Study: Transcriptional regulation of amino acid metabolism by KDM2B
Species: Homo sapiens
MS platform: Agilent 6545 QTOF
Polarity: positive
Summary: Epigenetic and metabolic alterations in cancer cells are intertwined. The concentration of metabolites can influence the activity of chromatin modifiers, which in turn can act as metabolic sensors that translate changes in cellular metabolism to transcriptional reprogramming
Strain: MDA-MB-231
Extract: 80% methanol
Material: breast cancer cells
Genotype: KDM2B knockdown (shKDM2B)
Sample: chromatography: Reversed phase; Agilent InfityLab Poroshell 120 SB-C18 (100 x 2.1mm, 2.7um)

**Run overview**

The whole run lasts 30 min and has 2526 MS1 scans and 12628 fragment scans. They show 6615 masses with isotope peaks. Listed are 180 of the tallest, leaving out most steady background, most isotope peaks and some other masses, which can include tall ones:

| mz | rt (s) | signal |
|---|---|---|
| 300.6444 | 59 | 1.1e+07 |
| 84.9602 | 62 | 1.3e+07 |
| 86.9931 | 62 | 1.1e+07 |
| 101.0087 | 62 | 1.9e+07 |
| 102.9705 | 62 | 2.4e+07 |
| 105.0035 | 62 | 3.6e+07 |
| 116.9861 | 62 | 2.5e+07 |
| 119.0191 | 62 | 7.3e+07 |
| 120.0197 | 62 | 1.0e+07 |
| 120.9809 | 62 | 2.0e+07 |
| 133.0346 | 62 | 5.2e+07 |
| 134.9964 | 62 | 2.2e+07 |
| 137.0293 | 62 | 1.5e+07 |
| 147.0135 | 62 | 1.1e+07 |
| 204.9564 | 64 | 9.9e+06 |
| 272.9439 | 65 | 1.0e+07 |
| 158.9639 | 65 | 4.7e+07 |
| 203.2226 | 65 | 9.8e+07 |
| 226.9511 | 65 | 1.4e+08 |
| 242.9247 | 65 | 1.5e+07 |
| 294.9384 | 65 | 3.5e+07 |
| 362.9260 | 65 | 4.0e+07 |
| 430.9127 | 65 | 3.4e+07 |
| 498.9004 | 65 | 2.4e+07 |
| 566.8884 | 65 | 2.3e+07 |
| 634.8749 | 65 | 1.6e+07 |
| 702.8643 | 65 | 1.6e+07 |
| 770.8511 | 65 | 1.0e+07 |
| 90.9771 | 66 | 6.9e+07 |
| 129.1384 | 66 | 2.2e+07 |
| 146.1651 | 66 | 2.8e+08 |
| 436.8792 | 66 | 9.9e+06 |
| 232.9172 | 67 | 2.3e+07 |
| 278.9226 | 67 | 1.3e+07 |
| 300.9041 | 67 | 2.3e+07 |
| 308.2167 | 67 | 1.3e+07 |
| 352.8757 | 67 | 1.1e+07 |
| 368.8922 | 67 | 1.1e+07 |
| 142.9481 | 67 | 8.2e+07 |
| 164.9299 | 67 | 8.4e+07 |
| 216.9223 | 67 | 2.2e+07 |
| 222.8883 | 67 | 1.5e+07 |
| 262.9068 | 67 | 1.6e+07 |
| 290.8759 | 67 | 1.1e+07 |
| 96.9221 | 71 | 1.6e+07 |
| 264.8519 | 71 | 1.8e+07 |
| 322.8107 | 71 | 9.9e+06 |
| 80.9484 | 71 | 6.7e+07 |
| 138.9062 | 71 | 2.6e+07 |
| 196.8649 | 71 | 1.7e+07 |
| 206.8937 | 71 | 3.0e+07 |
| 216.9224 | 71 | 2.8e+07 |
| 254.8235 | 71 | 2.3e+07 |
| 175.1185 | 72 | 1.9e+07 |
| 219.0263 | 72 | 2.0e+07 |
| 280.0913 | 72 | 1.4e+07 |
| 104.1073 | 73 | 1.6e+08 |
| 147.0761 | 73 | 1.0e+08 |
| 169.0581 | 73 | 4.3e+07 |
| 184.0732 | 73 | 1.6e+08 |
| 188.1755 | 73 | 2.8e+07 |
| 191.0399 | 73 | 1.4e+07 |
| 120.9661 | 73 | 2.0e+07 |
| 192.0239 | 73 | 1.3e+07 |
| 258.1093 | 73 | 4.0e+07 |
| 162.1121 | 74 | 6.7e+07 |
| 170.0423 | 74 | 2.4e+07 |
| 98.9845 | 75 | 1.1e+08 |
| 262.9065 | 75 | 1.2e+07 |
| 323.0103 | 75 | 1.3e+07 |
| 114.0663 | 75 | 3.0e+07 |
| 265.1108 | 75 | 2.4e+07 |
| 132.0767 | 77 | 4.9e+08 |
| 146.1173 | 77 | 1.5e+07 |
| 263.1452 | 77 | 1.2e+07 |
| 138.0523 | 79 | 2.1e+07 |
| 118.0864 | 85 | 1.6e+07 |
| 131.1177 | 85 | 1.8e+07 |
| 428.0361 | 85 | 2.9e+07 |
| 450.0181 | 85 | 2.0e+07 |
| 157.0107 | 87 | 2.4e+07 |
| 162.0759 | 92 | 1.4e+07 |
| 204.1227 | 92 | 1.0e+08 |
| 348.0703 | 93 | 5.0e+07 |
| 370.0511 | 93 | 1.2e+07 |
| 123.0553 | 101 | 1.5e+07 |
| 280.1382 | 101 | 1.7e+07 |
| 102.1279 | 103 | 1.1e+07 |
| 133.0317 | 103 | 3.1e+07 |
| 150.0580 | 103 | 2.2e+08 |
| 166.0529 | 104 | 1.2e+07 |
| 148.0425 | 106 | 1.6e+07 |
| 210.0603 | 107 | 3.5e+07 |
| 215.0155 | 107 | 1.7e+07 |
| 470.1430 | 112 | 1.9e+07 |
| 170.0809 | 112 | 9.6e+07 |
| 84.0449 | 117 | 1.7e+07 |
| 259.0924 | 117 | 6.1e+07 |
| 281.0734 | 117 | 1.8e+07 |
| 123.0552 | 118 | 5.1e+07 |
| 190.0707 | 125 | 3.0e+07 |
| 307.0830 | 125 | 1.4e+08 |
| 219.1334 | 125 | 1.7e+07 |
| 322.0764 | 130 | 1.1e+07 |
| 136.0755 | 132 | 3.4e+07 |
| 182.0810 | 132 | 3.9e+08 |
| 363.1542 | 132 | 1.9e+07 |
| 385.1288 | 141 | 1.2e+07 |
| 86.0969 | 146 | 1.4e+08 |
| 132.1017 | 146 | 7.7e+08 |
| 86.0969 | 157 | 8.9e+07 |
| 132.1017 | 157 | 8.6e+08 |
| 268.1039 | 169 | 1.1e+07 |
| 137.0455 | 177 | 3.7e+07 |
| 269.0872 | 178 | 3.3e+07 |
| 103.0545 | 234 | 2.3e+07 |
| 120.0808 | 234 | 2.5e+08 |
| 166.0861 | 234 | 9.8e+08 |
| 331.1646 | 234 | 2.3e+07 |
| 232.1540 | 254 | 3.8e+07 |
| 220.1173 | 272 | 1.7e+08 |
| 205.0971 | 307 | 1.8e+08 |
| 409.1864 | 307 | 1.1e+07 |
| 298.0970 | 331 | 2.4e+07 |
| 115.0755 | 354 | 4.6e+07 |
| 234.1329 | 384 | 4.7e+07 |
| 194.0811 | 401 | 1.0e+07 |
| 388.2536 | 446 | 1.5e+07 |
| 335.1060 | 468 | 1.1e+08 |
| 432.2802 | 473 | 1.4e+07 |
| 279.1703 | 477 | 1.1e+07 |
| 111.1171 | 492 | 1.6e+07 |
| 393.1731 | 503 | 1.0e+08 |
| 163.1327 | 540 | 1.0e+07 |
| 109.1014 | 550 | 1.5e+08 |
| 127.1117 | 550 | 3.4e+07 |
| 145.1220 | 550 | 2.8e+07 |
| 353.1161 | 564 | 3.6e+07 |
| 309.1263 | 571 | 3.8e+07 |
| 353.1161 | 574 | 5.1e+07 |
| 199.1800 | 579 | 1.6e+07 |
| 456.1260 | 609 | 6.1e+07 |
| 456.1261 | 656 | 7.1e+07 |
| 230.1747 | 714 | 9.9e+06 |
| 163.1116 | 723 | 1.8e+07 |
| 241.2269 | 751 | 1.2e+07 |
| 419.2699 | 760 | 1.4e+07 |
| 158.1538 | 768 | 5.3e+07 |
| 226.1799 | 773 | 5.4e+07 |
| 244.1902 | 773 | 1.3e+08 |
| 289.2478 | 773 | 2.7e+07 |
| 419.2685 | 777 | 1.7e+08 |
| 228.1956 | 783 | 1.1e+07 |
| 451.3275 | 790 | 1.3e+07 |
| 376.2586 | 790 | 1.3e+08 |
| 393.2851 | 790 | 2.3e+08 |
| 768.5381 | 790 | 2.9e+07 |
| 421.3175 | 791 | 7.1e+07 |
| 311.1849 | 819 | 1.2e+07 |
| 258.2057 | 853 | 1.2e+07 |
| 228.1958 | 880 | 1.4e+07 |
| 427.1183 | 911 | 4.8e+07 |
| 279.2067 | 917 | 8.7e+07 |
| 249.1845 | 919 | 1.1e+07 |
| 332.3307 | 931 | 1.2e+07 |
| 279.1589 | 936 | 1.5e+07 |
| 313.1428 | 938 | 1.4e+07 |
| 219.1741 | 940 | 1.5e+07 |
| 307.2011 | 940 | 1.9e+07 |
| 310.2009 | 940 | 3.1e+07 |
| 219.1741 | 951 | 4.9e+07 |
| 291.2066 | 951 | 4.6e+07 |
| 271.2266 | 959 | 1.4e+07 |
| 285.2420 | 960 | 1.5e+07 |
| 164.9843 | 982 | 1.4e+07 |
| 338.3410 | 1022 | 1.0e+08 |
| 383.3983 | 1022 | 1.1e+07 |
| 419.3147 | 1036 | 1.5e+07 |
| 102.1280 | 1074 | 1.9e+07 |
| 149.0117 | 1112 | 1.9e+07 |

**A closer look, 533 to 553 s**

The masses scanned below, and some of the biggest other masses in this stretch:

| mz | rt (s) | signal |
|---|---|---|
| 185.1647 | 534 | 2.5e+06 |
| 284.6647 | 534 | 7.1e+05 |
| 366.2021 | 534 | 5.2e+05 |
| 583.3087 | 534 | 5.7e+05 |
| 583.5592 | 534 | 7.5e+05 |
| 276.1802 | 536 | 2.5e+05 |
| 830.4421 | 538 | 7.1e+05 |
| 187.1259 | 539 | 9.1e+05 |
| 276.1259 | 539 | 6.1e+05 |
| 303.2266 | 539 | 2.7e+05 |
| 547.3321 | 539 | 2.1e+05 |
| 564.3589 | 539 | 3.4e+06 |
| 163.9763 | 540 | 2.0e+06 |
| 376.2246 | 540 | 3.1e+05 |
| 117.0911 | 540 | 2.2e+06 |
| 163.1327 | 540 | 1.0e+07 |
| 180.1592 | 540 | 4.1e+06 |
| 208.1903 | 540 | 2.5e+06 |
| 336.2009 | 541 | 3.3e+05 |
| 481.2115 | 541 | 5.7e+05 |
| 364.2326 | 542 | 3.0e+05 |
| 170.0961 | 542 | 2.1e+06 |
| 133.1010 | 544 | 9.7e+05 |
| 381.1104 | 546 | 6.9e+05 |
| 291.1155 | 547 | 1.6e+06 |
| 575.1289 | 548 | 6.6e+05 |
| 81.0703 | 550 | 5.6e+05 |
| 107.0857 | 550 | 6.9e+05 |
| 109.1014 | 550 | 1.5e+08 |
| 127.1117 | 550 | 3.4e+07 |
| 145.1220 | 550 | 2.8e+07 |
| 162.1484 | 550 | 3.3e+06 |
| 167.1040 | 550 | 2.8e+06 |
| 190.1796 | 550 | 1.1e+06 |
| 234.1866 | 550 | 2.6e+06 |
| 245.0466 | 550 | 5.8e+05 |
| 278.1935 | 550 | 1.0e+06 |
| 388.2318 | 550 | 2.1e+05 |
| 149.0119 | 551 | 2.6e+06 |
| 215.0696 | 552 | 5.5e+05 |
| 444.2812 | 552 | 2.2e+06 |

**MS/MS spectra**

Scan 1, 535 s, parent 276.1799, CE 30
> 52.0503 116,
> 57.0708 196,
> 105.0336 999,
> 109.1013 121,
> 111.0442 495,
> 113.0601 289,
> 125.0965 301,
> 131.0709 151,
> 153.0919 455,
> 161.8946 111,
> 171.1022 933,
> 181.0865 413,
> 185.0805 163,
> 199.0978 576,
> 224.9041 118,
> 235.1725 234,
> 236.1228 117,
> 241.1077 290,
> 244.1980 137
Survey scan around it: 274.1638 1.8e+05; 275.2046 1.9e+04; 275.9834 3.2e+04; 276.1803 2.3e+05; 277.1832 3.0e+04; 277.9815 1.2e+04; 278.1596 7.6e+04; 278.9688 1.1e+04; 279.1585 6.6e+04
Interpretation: C13H26NO5+; most likely C13H22O5 as [M+NH4]+. No structure assigned. Confidence 0.85.
Peak formulas, by exact mass:
57.0708 C4H9+
105.0336 C7H5O+
109.1013 C8H13+ loss of C5H13NO5
111.0442 C6H7O2+
113.0601 C6H9O2+ loss of C7H17NO3
125.0965 C8H13O+ loss of C5H13NO4
131.0709 C6H11O3+ loss of C7H15NO2
171.1022 C9H15O3+ loss of C4H11NO2
181.0865 C10H13O3+
199.0978 C10H15O4+

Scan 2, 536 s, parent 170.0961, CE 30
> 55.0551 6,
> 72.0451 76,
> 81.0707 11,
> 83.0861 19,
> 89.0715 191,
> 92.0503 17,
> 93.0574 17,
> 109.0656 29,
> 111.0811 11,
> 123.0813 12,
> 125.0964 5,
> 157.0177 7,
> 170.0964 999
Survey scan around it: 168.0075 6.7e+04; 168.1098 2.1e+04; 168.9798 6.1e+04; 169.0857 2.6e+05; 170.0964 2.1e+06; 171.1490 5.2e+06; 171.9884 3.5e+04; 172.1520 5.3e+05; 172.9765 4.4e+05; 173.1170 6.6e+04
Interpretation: Ion formula C12H12N+; adduct and structure open.

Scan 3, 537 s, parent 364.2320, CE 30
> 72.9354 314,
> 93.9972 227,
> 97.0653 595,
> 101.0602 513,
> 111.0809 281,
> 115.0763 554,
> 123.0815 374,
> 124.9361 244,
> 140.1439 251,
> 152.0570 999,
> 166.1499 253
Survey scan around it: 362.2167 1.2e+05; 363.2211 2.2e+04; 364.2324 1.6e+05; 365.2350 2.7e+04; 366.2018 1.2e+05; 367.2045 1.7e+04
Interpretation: Best ion formula, uncertain: C17H34NO7+. Another ion of the same compound would help confirm this. Confidence 0.73.
Peak formulas, by exact mass:
97.0653 C6H9O+
101.0602 C5H9O2+
111.0809 C7H11O+
115.0763 C6H11O2+
123.0815 C8H11O+
140.1439 C9H18N+

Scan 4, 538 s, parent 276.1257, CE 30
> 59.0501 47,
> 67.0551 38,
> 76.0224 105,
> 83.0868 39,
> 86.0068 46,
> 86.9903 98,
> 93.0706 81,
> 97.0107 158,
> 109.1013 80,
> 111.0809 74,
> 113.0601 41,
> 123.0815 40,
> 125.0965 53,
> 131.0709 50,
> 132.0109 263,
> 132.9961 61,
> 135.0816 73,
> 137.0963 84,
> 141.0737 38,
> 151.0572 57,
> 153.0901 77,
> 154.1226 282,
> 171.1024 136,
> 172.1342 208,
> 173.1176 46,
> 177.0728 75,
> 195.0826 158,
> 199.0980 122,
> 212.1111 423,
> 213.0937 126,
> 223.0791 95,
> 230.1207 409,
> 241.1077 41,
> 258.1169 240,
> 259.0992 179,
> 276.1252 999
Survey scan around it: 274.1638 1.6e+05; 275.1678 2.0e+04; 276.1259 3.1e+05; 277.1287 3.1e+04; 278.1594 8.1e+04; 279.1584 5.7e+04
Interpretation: Losses from the precursor: H2O to 258.1169, CH2O2 to 230.1207, CH2O2 + H2O to 212.1111. By mass alone: 173.1176 C9H17O3+, 172.1342 C9H18NO2+, 171.1024 C9H15O3+, 154.1226 C9H16NO+, 137.0963 C9H13O+, 131.0709 C6H11O3+, 125.0965 C8H13O+, 113.0601 C6H9O2+, 111.0809 C7H11O+, 109.1013 C8H13+, 93.0706 C7H9+.

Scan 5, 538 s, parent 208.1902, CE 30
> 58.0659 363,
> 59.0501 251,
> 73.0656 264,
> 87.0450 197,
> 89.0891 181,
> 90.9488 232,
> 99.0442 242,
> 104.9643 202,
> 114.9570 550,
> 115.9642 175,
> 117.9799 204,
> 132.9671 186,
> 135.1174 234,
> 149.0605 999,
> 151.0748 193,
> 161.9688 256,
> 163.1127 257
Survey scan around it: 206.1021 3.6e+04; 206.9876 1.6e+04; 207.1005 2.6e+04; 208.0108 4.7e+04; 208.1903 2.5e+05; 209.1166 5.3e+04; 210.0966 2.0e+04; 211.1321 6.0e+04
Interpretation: Best ion formula, uncertain: C10H26NO3+. Another ion of the same compound would help confirm this. Much of the strong signal is not assigned to this ion.

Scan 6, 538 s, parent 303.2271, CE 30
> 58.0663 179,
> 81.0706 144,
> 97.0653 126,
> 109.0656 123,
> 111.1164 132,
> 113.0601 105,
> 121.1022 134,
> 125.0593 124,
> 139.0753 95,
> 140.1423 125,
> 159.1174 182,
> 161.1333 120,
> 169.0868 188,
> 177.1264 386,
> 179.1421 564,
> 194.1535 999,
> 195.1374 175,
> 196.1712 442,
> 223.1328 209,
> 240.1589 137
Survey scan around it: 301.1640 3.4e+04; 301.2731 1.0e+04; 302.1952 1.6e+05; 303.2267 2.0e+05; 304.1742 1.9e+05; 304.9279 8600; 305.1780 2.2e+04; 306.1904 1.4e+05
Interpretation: By mass alone: 113.0601 C6H9O2+, 97.0653 C6H9O+, 81.0706 C6H9+.

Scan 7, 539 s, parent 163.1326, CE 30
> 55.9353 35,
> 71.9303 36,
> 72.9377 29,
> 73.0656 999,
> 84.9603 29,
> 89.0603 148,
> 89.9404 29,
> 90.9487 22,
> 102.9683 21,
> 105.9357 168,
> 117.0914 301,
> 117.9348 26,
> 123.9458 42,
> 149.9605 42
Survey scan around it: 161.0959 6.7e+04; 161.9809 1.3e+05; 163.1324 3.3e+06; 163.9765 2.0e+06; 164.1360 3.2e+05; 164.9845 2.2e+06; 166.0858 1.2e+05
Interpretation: Likely Diethylene glycol diethyl ether, CCOCCOCCOCC (C8H18O3, [M+H]+). Confidence 0.75. Class: Organooxygen compounds.
Peak formulas, by exact mass:
73.0656 C4H9O+ loss of C4H10O2
89.0603 C4H9O2+ loss of C4H10O
117.0914 C6H13O2+ loss of C2H6O
Chance of each structure for C8H18O3 [M+H]+:
Diethylene glycol diethyl ether, CCOCCOCCOCC: 0.75
3,3-diethoxybutan-2-ol, CCOC(C)(OCC)C(C)O: 0.03
other: 0.22

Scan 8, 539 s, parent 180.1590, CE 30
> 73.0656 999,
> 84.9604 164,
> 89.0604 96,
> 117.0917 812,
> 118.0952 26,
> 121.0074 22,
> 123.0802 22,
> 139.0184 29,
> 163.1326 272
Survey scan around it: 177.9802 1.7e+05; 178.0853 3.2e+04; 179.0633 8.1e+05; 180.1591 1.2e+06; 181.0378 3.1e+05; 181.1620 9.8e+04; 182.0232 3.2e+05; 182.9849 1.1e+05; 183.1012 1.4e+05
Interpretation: Appears at about the same time as scan 7, and together they fit one molecule, C8H18O3, as [M+H]+ there and [M+NH4]+ here. Likely Diethylene glycol diethyl ether, CCOCCOCCOCC (C8H18O3, [M+NH4]+). Confidence 0.75.
Peak formulas, by exact mass:
73.0656 C4H9O+
89.0604 C4H9O2+
117.0917 C6H13O2+
163.1326 C8H19O3+ loss of NH3
Chance of each structure for C8H18O3 [M+NH4]+:
Diethylene glycol diethyl ether, CCOCCOCCOCC: 0.75
other: 0.25

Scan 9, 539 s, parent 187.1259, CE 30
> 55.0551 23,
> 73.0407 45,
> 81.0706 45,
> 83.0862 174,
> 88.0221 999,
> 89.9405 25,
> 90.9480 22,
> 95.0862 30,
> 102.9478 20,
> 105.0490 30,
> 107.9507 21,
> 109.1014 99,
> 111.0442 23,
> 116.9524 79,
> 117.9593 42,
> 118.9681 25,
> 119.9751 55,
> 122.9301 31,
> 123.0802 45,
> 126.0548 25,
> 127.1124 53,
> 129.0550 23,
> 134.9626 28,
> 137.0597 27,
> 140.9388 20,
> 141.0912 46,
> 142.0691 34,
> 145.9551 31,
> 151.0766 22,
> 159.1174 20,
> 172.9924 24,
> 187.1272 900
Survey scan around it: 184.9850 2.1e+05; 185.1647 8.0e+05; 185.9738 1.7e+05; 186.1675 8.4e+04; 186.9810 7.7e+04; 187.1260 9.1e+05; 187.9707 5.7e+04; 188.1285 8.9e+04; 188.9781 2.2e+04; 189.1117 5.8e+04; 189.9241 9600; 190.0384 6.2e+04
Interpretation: [M+H]+ of C9H18N2S; best candidate, uncertain: 3-cyclohexyl-1,1-dimethylthiourea, CN(C)C(=S)NC1CCCCC1. Confidence 0.59.
Peak formulas, by exact mass:
81.0706 C6H9+ loss of C3H10N2S
83.0862 C6H11+ loss of C3H8N2S
88.0221 C3H6NS+ loss of C6H13N
109.1014 C8H13+ loss of CH6N2S
187.1272 C9H19N2S+ (precursor)
Chance of each structure for C9H18N2S [M+H]+:
3-cyclohexyl-1,1-dimethylthiourea, CN(C)C(=S)NC1CCCCC1: 0.59
other: 0.41

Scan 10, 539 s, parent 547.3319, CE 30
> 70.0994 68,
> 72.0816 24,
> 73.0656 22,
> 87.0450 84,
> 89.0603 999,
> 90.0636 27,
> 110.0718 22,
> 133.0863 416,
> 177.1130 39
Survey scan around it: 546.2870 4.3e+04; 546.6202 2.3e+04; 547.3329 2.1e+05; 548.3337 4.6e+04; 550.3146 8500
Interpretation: Likely dodecaethylene glycol, OCCOCCOCCOCCOCCOCCOCCOCCOCCOCCOCCOCCO (C24H50O13, [M+H]+). Confidence 0.83.
Peak formulas, by exact mass:
87.0450 C4H7O2+
89.0603 C4H9O2+
133.0863 C6H13O3+
Chance of each structure for C24H50O13 [M+H]+:
dodecaethylene glycol, OCCOCCOCCOCCOCCOCCOCCOCCOCCOCCOCCOCCO: 0.83
other: 0.17

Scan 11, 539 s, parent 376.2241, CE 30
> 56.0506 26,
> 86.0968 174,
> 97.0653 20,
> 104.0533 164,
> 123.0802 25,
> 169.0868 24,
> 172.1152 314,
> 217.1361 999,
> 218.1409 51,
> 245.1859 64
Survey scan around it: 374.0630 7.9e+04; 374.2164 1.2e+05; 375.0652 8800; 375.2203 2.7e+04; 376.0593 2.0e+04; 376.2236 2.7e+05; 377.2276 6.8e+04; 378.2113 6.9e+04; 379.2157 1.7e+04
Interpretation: C17H34N3O4S+; most likely C17H33N3O4S as [M+H]+. No structure assigned.

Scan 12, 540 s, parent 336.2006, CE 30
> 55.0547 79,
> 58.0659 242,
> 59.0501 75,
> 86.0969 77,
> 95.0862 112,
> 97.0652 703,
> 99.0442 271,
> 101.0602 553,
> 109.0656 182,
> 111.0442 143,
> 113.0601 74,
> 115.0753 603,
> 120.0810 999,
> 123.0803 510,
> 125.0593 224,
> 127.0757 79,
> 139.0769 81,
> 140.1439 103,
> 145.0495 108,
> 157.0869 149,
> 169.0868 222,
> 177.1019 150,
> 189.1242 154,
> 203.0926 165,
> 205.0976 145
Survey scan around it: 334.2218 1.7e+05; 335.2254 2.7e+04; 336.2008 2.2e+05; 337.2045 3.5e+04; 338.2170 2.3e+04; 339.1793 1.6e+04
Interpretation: Ion formula C15H30NO7+; adduct and structure open. This scan alone may not settle the call. Confidence 0.95.
Peak formulas, by exact mass:
55.0547 C4H7+
59.0501 C3H7O+
95.0862 C7H11+
97.0652 C6H9O+
99.0442 C5H7O2+
101.0602 C5H9O2+
109.0656 C7H9O+
111.0442 C6H7O2+
113.0601 C6H9O2+
115.0753 C6H11O2+
123.0803 C8H11O+
125.0593 C7H9O2+
127.0757 C7H11O2+
145.0495 C6H9O4+ loss of C9H21NO3
157.0869 C8H13O3+ loss of C7H17NO4
169.0868 C9H13O3+
203.0926 C9H15O5+ loss of C6H15NO2

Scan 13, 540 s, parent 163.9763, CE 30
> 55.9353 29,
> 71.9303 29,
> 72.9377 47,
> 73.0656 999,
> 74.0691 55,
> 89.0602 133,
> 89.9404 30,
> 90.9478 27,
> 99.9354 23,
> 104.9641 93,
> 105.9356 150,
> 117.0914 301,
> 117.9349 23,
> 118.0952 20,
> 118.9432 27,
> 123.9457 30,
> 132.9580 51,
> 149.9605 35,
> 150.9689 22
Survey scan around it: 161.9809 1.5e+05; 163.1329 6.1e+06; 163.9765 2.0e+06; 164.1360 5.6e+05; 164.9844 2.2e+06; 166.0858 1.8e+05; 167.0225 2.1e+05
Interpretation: Reads as inorganic or metal-containing ion. Confidence 0.80.

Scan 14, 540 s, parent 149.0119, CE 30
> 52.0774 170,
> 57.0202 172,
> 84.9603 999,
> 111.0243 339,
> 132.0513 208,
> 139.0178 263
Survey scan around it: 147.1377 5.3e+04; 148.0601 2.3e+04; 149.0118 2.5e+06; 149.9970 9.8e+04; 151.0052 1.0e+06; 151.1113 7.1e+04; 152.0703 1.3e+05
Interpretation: Reads as inorganic or metal-containing ion. Confidence 0.80.

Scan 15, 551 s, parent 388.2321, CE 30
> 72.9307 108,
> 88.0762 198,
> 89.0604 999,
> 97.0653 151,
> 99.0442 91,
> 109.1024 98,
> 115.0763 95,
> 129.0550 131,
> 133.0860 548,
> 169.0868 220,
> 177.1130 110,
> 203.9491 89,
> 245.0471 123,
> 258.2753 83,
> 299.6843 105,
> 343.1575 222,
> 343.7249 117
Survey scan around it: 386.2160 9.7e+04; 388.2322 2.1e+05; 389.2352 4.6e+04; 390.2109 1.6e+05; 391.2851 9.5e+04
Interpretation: Best ion formula, uncertain: C19H34NO7+. Confidence 0.82.
Peak formulas, by exact mass:
88.0762 C4H10NO+
89.0604 C4H9O2+
97.0653 C6H9O+
99.0442 C5H7O2+
109.1024 C8H13+
115.0763 C6H11O2+
129.0550 C6H9O3+
133.0860 C6H13O3+
169.0868 C9H13O3+
177.1130 C8H17O4+

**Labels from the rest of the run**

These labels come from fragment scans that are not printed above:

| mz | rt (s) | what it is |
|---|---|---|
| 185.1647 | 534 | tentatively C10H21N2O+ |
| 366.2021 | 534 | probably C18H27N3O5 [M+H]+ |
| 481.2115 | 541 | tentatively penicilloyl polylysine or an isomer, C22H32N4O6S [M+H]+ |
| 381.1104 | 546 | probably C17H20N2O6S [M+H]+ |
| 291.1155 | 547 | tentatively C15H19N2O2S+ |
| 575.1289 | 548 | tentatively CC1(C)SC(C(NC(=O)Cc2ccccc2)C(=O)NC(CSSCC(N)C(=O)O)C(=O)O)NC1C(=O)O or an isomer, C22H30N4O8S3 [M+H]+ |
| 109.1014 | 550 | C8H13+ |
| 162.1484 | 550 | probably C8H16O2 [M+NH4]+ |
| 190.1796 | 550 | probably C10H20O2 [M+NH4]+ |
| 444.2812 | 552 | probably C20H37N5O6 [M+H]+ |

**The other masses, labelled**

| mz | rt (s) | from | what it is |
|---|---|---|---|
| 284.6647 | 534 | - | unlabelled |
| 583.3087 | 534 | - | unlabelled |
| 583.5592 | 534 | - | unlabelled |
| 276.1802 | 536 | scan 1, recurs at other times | probably C13H22O5 [M+NH4]+ (perhaps background, or a peak's tail) |
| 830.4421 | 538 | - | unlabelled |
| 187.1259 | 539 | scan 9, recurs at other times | tentatively 3-cyclohexyl-1,1-dimethylthiourea, C9H18N2S [M+H]+ (perhaps background, or a peak's tail) |
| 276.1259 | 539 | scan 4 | unlabelled |
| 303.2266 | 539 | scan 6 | unlabelled |
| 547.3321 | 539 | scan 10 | likely dodecaethylene glycol, C24H50O13 [M+H]+, usually a lab contaminant |
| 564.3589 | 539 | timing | probably [M+NH4]+ of the molecule that gives 547.3321 (likely dodecaethylene glycol), usually a lab contaminant |
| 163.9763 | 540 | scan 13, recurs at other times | probably an inorganic or metal-containing ion (perhaps background, or a peak's tail) |
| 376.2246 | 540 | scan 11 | probably C17H33N3O4S [M+H]+ |
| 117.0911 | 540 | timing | probably an in-source fragment of the molecule that gives 163.1327 (likely Diethylene glycol diethyl ether), usually a lab contaminant |
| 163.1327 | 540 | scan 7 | likely Diethylene glycol diethyl ether, C8H18O3 [M+H]+, usually a lab contaminant |
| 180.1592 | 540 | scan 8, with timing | probably [M+NH4]+ of the molecule that gives 163.1327 (likely Diethylene glycol diethyl ether), usually a lab contaminant |
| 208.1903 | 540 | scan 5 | tentatively C10H26NO3+ (the spectrum may be mixed) |
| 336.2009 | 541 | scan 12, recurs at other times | probably C15H30NO7+ (perhaps background, or a peak's tail) |
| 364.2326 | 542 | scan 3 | tentatively C17H34NO7+ |
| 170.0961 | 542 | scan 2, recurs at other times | probably C12H12N+ (perhaps background, or a peak's tail) |
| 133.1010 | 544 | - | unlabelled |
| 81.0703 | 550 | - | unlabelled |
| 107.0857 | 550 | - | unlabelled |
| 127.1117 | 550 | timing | probably [M+H-H2O]+ of the molecule that gives 162.1484 (C8H16O2) |
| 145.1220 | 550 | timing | probably [M+H]+ of the molecule that gives 162.1484 (C8H16O2) |
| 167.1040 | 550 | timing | probably [M+Na]+ of the molecule that gives 162.1484 (C8H16O2) |
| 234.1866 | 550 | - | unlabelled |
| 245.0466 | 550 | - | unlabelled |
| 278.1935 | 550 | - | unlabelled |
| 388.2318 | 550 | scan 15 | tentatively C19H34NO7+ |
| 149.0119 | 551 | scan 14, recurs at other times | probably an inorganic or metal-containing ion (perhaps background, or a peak's tail) |
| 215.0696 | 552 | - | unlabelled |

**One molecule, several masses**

- At 539 s, 2 masses probably come from one molecule, likely dodecaethylene glycol (C24H50O13), usually a lab contaminant: 547.3321 [M+H]+ and 564.3589 [M+NH4]+.
- At 540 s, 3 masses probably come from one molecule, likely Diethylene glycol diethyl ether (C8H18O3), usually a lab contaminant: 163.1327 [M+H]+, 180.1592 [M+NH4]+ and 117.0911 fragment.
- At 550 s, 4 masses probably come from one molecule, C8H16O2: 162.1484 [M+NH4]+, 145.1220 [M+H]+, 167.1040 [M+Na]+ and 127.1117 [M+H-H2O]+.